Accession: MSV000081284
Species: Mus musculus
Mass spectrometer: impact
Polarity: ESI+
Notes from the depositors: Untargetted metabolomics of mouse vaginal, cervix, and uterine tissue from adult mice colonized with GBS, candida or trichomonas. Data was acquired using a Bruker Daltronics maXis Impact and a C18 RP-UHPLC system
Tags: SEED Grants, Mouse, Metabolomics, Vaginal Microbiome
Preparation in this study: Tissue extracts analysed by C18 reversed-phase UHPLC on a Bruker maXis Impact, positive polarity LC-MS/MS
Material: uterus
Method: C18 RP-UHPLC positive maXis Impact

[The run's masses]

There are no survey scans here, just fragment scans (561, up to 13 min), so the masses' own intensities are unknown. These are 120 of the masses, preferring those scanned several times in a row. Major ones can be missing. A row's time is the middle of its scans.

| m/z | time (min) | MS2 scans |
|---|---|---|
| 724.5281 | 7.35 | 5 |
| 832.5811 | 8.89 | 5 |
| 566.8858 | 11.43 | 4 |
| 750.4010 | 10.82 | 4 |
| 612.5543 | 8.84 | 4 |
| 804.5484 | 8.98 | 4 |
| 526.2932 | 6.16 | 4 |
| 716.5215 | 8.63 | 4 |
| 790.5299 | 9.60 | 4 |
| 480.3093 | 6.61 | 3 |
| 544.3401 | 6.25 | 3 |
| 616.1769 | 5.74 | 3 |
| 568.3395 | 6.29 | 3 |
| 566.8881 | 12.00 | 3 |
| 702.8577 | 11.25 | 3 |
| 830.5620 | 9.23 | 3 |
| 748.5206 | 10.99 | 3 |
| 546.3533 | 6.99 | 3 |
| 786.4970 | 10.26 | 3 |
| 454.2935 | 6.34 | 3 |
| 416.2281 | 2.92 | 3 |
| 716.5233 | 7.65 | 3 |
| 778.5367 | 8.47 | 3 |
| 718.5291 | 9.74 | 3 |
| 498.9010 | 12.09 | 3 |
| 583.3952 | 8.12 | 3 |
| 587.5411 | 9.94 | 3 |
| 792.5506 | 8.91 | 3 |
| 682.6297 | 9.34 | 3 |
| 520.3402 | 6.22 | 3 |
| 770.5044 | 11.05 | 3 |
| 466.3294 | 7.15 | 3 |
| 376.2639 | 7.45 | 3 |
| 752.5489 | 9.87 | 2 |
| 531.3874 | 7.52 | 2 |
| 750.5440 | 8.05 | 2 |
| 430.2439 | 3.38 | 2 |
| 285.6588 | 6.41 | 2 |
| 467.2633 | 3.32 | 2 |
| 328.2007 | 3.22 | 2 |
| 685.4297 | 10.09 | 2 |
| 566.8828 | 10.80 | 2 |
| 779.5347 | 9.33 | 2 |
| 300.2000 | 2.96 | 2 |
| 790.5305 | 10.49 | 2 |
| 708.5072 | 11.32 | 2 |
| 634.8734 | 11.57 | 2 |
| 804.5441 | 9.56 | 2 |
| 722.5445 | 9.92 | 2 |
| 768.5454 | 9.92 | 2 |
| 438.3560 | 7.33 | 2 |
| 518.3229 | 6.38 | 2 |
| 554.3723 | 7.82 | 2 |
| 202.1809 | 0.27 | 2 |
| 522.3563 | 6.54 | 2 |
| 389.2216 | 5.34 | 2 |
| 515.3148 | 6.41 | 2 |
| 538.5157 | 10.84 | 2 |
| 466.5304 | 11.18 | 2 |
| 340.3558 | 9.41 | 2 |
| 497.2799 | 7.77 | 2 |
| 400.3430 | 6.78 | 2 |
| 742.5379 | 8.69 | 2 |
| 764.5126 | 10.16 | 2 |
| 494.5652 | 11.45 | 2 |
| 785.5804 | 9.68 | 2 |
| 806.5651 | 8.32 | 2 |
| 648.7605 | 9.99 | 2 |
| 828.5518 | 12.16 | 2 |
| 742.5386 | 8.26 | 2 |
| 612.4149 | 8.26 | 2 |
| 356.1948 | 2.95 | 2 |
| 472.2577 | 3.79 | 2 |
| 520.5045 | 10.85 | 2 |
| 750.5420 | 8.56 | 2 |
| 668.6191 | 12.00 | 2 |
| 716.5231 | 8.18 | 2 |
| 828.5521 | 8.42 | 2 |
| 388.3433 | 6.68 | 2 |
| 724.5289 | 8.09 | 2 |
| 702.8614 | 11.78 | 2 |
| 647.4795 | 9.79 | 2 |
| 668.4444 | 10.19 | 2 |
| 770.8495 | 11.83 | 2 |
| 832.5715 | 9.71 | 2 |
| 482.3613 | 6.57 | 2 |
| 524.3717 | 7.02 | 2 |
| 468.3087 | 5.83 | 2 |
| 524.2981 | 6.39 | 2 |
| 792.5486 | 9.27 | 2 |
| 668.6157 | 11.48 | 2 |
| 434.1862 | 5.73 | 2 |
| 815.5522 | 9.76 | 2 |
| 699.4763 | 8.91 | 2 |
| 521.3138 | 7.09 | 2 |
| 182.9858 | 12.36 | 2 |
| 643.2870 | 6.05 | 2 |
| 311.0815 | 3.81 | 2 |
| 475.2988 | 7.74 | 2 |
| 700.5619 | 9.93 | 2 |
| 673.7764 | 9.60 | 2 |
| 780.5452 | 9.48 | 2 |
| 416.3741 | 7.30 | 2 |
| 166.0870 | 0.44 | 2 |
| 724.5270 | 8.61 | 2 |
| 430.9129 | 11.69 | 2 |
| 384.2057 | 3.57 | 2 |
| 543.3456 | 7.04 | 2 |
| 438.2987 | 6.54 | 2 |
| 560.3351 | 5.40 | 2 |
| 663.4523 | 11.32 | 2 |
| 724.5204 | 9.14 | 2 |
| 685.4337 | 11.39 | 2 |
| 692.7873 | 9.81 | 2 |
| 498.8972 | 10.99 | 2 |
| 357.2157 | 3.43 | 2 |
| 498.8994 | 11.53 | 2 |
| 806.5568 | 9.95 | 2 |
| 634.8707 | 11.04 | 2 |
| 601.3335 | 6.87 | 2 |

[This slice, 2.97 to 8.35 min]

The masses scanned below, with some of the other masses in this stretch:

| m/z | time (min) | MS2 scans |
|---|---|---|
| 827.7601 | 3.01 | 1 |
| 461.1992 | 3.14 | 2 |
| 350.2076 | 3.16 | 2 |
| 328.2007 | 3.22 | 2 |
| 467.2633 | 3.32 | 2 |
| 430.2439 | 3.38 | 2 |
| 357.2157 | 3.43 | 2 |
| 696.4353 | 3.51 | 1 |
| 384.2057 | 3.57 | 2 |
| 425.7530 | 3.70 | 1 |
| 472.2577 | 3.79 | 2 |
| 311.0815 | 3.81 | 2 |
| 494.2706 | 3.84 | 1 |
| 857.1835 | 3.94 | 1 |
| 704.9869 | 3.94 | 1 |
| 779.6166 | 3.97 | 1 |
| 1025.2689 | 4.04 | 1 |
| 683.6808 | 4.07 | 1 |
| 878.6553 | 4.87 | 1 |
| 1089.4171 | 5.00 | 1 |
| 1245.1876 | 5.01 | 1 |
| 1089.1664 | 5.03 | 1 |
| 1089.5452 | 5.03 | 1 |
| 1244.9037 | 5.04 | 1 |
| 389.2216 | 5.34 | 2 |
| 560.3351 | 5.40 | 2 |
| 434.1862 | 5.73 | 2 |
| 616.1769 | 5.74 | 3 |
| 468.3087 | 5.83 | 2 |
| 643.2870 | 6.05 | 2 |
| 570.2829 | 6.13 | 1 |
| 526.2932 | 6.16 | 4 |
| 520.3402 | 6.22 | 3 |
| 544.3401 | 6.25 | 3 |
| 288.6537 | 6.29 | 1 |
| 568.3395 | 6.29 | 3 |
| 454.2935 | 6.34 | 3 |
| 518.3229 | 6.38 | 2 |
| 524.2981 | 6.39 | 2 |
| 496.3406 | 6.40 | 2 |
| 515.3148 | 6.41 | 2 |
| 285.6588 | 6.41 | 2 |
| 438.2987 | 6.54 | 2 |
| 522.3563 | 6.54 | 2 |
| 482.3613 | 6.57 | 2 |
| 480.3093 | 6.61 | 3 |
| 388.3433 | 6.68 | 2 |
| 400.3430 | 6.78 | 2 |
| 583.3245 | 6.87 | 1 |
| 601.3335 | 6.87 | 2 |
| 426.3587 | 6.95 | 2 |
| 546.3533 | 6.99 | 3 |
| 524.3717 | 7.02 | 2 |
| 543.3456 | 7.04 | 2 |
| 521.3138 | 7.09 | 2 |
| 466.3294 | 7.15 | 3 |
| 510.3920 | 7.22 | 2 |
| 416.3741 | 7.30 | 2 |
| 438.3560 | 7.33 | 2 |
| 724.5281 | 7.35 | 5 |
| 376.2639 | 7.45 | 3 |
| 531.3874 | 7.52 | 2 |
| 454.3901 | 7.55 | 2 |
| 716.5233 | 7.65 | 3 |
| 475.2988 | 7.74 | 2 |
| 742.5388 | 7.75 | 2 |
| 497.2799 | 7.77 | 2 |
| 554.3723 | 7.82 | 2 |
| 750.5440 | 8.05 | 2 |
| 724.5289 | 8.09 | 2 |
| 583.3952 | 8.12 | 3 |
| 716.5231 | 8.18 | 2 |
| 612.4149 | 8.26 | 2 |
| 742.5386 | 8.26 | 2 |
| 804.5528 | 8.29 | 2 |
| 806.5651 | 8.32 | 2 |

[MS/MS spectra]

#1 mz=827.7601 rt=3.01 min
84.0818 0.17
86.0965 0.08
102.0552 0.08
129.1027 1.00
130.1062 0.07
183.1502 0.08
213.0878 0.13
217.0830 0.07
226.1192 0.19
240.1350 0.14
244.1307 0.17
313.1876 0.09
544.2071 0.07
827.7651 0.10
By mass alone: 129.1027 C6H13N2O+, 102.0552 C4H8NO2+, 86.0965 C5H12N+, 84.0818 C5H10N+. Possible markers: 84.0818 (lysine or pipecolate immonium). No formula scored well. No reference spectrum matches.

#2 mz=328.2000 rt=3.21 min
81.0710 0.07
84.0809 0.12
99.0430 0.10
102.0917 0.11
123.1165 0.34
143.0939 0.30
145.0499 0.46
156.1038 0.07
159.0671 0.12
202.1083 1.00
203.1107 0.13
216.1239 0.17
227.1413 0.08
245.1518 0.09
By mass alone: 102.0917 C5H12NO+, 84.0809 C5H10N+. No formula scored well. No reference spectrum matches.

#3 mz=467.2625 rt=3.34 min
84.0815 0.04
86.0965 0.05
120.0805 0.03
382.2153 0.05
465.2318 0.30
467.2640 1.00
By mass alone: 86.0965 C5H12N+, 84.0815 C5H10N+. Possible markers: 86.0965 (leucine or isoleucine immonium). No formula scored well. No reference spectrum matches.

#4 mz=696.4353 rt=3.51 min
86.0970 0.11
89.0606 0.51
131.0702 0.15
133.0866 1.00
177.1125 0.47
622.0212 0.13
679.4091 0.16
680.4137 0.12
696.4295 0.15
Likely HO-PEG15-OH, OCCOCCOCCOCCOCCOCCOCCOCCOCCOCCOCCOCCOCCOCCOCCO (C30H62O16, [M+NH4]+). Estimated probability 0.73. Likely class: Organooxygen compounds.
Ranked candidates for C30H62O16 [M+NH4]+: 73% HO-PEG15-OH, OCCOCCOCCOCCOCCOCCOCCOCCOCCOCCOCCOCCOCCOCCOCCO; 27% none of these
Fragment ions: 177.1125: C8H17O4+; 133.0866: C6H13O3+; 131.0702: C6H11O3+; 89.0606: C4H9O2+

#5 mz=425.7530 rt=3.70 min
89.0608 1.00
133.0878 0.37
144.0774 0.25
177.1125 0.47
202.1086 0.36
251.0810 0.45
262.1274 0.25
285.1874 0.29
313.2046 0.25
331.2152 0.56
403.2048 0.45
By mass alone: 144.0774 C5H10N3O2+, 89.0608 C4H9O2+. Possible markers: 89.0608 (polyethylene glycol unit). No formula scored well. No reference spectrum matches.

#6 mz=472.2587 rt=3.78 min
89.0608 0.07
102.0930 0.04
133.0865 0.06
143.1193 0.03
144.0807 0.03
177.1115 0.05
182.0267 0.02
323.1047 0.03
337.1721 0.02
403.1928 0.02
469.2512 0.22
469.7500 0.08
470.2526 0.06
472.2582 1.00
By mass alone: 133.0865 C6H13O3+, 89.0608 C4H9O2+. Possible markers: 133.0865 (polyethylene glycol unit), 89.0608 (polyethylene glycol unit). No formula scored well. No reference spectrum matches.

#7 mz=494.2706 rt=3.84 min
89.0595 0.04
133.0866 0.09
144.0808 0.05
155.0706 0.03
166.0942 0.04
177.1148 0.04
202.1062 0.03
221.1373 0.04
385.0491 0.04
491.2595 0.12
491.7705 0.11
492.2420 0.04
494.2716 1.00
By mass alone: 133.0866 C6H13O3+, 89.0595 C4H9O2+. Possible markers: 133.0866 (polyethylene glycol unit), 89.0595 (polyethylene glycol unit). No formula scored well. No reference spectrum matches.

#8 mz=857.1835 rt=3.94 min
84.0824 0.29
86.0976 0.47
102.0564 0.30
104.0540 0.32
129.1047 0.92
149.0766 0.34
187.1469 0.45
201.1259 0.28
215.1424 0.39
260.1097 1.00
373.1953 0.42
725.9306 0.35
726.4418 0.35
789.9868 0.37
No formula scored well. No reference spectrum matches.

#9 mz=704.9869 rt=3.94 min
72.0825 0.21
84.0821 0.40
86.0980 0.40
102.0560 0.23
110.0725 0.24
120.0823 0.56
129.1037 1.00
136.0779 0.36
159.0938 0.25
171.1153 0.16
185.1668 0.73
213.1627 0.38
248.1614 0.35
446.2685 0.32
By mass alone: 102.0560 C4H8NO2+. No formula scored well. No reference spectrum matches.

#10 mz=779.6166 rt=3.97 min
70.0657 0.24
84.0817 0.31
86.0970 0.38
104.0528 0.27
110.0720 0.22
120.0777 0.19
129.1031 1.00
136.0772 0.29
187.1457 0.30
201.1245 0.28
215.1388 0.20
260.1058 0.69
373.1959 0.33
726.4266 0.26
By mass alone: 129.1031 C6H13N2O+, 110.0720 C5H8N3+, 86.0970 C5H12N+, 84.0817 C5H10N+, 70.0657 C4H8N+. Possible markers: 110.0720 (histidine immonium), 86.0970 (leucine or isoleucine immonium), 84.0817 (lysine or pipecolate immonium). No formula scored well. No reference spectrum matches.

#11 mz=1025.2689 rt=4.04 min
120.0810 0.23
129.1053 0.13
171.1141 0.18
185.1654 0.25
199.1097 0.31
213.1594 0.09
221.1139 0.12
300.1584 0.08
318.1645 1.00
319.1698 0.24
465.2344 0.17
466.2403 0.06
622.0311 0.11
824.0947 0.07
By mass alone: 171.1141 C8H15N2O2+, 120.0810 C8H10N+. Possible markers: 120.0810 (phenylalanine immonium). No formula scored well. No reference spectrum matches.

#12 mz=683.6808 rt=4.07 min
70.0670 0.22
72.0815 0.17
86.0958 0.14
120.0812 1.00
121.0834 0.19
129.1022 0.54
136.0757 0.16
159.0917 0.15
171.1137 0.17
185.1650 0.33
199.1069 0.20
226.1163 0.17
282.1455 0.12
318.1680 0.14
By mass alone: 171.1137 C8H15N2O2+, 120.0812 C8H10N+, 72.0815 C4H10N+. Possible markers: 120.0812 (phenylalanine immonium). No formula scored well. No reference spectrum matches.

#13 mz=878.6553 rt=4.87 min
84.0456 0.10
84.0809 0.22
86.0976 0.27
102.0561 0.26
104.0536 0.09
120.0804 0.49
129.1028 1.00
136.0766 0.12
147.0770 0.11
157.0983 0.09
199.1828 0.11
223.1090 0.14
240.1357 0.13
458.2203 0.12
By mass alone: 157.0983 C7H13N2O2+, 147.0770 C5H11N2O3+, 136.0766 C8H10NO+, 129.1028 C6H13N2O+, 102.0561 C4H8NO2+, 84.0809 C5H10N+. Possible markers: 84.0809 (lysine or pipecolate immonium). No formula scored well. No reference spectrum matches.

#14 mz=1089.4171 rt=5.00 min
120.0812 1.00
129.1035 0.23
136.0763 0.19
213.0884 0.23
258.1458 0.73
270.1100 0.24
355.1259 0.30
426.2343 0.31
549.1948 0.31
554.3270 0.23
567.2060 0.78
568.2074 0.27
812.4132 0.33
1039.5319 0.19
By mass alone: 136.0763 C8H10NO+, 129.1035 C6H13N2O+, 120.0812 C8H10N+. Possible markers: 136.0763 (tyrosine immonium), 120.0812 (phenylalanine immonium). No formula scored well. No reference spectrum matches.

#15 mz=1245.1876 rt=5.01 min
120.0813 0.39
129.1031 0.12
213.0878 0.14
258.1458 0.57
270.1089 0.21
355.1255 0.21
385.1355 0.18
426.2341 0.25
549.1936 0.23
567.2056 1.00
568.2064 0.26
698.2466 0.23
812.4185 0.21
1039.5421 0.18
By mass alone: 129.1031 C6H13N2O+, 120.0813 C8H10N+. Possible markers: 120.0813 (phenylalanine immonium). No formula scored well. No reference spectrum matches.

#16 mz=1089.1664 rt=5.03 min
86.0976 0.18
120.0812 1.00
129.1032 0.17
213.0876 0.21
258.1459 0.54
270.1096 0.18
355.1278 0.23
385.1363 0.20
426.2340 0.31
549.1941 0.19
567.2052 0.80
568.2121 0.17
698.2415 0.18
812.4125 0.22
By mass alone: 129.1032 C6H13N2O+, 120.0812 C8H10N+. Possible markers: 120.0812 (phenylalanine immonium). No formula scored well. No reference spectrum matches.

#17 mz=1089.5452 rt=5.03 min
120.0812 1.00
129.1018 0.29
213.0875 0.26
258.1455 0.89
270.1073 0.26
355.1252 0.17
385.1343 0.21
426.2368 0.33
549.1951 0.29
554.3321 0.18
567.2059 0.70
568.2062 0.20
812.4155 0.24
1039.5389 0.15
By mass alone: 120.0812 C8H10N+. Possible markers: 120.0812 (phenylalanine immonium). No formula scored well. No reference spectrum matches.

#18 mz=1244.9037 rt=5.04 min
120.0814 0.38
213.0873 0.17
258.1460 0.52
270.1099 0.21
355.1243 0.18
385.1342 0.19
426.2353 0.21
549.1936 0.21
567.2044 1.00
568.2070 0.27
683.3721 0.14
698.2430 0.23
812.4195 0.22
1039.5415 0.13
By mass alone: 120.0814 C8H10N+. Possible markers: 120.0814 (phenylalanine immonium). No formula scored well. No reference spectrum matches.

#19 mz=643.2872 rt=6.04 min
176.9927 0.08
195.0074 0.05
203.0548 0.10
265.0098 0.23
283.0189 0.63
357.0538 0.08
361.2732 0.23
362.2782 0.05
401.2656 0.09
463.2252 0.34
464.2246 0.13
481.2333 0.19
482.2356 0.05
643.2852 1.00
Composition C29H49NaO12P+; not identified further. Estimated probability 0.99. Likely class: Glycerophospholipids.
Fragment ions: 643.2852: precursor; 481.2333: C23H39NaO7P+; 463.2252: C23H37NaO6P+; 361.2732: C21H38NaO3+; 265.0098: C6H11NaO8P+; 176.9927: C3H7NaO5P+

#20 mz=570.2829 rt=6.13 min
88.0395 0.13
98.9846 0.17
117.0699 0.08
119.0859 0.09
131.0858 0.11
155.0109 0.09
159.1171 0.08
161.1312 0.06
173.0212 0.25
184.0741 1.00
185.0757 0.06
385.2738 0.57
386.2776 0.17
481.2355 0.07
Likely the lipid LPS 22:6 (C28H44NO9P, [M+H]+). Estimated probability 0.82.
Fragment ions: 481.2355: C25H38O7P+; 173.0212: C3H10O6P+; 159.1171: C12H15+; 155.0109: C3H8O5P+; 131.0858: C10H11+; 119.0859: C9H11+; 117.0699: C9H9+; 98.9846: H4O4P+; 88.0395: C3H6NO2+

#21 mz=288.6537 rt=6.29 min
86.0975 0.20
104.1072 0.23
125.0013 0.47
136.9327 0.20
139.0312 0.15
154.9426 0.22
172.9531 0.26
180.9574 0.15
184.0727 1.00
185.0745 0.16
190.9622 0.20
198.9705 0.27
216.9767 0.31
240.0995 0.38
By mass alone: 86.0975 C5H12N+. No formula scored well. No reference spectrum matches.

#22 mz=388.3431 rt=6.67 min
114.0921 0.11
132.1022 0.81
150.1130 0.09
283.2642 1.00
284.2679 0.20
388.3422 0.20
[M+H]+ of C22H45NO4; probably 2-[bis(2-hydroxyethyl)amino]ethyl hexadecanoate, CCCCCCCCCCCCCCCC(=O)OCCN(CCO)CCO or a near isomer. Estimated probability 0.71. Likely class: Fatty Acyls.
Fragment ions: 388.3422: precursor; 283.2642: C18H35O2+; 150.1130: C6H16NO3+; 132.1022: C6H14NO2+; 114.0921: C6H12NO+

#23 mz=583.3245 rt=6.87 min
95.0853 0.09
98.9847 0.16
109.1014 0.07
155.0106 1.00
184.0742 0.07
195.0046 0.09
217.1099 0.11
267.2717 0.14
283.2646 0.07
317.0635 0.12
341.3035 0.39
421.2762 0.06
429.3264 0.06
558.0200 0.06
Likely the lipid LPI 18:0 (C27H53O12P, [M+H-H2O]+). Estimated probability 0.77.
Fragment ions: 317.0635: C9H18O10P+; 283.2646: C18H35O2+; 155.0106: C3H8O5P+; 109.1014: C8H13+; 98.9847: H4O4P+; 95.0853: C7H11+

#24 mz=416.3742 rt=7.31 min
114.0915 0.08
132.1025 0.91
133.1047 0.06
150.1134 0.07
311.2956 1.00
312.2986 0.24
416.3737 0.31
[M+H]+ of C24H49NO4; a weak lead is CCCCCCCCCCCCCCCCCC(=O)OCCN(CCO)CCO or something close to it. Estimated probability 0.63. Likely class: Fatty Acyls.
Fragment ions: 416.3737: precursor; 311.2956: C20H39O2+; 150.1134: C6H16NO3+; 132.1025: C6H14NO2+; 114.0915: C6H12NO+

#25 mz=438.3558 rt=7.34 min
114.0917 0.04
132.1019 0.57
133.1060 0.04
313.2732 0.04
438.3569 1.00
Comes out with scan 24, and the two masses fit one molecule, C24H49NO4, as [M+H]+ there and [M+Na]+ here. So this ion is probably C24H49NNaO4+.
Ranked candidates for C24H49NO4 [M+Na]+: 46% CCCCCCCCCCCCCCCCCC(=O)OCCN(CCO)CCO; 54% none of these
Fragment ions: 438.3569: precursor; 132.1019: C6H14NO2+; 114.0917: C6H12NO+

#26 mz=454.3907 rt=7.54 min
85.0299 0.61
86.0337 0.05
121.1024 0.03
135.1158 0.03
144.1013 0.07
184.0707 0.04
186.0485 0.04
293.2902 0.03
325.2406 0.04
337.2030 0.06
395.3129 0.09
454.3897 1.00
Ion formula probably C27H52NO4+. This scan alone may not settle the call.

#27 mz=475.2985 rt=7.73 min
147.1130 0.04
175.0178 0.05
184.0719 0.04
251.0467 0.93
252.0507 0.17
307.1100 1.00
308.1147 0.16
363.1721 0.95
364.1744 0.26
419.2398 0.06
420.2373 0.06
Ion formula probably C28H44O4P+. This spectrum alone may not be enough to confirm it.

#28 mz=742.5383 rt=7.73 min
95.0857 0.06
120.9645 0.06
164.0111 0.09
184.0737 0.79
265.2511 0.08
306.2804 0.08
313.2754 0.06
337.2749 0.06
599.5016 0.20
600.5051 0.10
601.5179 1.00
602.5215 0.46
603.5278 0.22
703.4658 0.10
Composition C41H77NO8P+; not identified further. Estimated probability 0.99. Likely class: Glycerophospholipids.
Fragment ions: 337.2749: C21H37O3+; 313.2754: C19H37O3+; 306.2804: C20H36NO+; 164.0111: C4H7NO4P+; 95.0857: C7H11+

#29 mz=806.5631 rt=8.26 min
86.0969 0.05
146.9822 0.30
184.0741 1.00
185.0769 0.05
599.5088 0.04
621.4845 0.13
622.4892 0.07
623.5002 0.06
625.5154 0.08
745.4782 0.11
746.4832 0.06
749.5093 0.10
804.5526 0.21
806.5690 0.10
Tentatively the lipid PC 38:7 (C46H78NO8P, [M+H]+). What was isolated is the M+2 isotope of that ion. Estimated probability 0.55.

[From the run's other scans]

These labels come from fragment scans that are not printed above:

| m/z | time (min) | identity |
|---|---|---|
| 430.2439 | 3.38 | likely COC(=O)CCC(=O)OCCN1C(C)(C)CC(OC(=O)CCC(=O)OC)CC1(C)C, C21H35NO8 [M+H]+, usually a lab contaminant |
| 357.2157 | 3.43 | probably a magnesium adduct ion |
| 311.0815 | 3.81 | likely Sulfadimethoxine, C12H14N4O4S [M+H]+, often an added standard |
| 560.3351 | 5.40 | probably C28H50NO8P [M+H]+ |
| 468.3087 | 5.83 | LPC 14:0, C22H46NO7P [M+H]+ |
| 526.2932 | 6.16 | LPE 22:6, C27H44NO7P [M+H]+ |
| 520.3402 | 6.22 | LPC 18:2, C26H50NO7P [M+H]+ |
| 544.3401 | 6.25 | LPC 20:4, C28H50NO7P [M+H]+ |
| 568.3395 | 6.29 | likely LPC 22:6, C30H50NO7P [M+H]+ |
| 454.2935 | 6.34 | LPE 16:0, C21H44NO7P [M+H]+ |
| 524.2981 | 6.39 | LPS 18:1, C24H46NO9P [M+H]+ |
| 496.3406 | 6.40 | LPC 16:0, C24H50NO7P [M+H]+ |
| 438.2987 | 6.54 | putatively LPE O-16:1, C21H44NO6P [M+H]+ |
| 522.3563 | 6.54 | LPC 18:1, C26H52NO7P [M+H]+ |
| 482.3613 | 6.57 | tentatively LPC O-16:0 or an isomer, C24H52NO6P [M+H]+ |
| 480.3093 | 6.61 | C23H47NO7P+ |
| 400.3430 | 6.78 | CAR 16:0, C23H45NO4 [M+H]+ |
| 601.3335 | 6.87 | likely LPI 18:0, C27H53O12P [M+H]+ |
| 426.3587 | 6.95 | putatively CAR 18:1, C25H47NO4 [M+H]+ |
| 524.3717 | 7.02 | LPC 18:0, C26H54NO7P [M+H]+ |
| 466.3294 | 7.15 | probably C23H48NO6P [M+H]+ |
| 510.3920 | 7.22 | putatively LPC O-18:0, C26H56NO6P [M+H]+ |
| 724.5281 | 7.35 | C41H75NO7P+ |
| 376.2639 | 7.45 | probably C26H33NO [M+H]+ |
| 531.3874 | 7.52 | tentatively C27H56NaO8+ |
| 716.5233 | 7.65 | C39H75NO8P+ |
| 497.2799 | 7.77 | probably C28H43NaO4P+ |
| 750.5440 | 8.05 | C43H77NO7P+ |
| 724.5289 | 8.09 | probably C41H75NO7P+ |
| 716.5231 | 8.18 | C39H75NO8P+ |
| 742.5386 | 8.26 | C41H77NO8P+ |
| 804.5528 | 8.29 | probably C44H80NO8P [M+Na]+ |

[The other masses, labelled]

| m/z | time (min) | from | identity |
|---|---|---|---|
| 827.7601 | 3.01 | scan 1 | unlabelled |
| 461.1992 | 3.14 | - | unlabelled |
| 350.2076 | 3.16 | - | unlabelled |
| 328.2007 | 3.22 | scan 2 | unlabelled |
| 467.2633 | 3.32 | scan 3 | unlabelled |
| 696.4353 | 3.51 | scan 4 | likely HO-PEG15-OH, C30H62O16 [M+NH4]+, usually a lab contaminant |
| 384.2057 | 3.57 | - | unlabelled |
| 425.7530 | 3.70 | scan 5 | unlabelled |
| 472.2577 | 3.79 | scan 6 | unlabelled |
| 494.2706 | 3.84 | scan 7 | unlabelled |
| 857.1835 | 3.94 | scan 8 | unlabelled |
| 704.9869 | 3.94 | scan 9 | unlabelled |
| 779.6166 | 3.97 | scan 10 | unlabelled |
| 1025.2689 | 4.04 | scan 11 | unlabelled |
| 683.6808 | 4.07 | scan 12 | unlabelled |
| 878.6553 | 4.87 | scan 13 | unlabelled |
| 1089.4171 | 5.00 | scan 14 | unlabelled |
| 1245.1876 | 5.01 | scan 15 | unlabelled |
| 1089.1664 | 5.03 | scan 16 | unlabelled |
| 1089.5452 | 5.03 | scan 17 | unlabelled |
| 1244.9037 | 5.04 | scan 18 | unlabelled |
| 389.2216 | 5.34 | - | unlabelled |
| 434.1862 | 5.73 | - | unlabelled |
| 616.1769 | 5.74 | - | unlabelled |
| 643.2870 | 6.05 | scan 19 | C29H49NaO12P+ |
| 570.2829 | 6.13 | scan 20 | likely LPS 22:6, C28H44NO9P [M+H]+ |
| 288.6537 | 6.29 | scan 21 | unlabelled |
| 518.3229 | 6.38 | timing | probably [M+Na]+ of the molecule that gives 496.3406 (LPC 16:0) |
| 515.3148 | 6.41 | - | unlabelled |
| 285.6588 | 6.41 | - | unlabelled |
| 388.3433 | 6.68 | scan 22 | likely 2-[bis(2-hydroxyethyl)amino]ethyl hexadecanoate or an isomer, C22H45NO4 [M+H]+, usually a lab contaminant |
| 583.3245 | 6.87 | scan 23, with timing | probably [M+H-H2O]+ of the molecule that gives 601.3335 (likely LPI 18:0) |
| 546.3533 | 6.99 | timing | probably [M+Na]+ of the molecule that gives 524.3717 (LPC 18:0) |
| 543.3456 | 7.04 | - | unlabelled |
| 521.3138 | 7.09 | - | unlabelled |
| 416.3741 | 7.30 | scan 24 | tentatively CCCCCCCCCCCCCCCCCC(=O)OCCN(CCO)CCO or an isomer, C24H49NO4 [M+H]+, usually a lab contaminant |
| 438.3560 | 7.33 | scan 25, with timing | probably [M+Na]+ of the molecule that gives 416.3741 (tentatively CCCCCCCCCCCCCCCCCC(=O)OCCN(CCO)CCO or an isomer), usually a lab contaminant |
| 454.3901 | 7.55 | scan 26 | tentatively C27H52NO4+ |
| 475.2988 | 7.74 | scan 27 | tentatively C28H44O4P+ |
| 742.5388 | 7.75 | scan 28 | C41H77NO8P+ |
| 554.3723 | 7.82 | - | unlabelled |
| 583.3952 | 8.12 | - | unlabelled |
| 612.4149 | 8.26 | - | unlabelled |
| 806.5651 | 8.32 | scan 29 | perhaps an isotope peak of C46H79NO8P+ |

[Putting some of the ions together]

- At 6.40 min, 2 masses probably come from one molecule, LPC 16:0 (C24H50NO7P): 496.3406 [M+H]+ and 518.3229 [M+Na]+.
- At 6.87 min, 2 masses probably come from one molecule, likely LPI 18:0 (C27H53O12P): 601.3335 [M+H]+ and 583.3245 [M+H-H2O]+.
- At 7.02 min, 2 masses probably come from one molecule, LPC 18:0 (C26H54NO7P): 524.3717 [M+H]+ and 546.3533 [M+Na]+.
- At 7.30 min, 2 masses probably come from one molecule, tentatively CCCCCCCCCCCCCCCCCC(=O)OCCN(CCO)CCO or an isomer (C24H49NO4), usually a lab contaminant: 416.3741 [M+H]+ and 438.3560 [M+Na]+.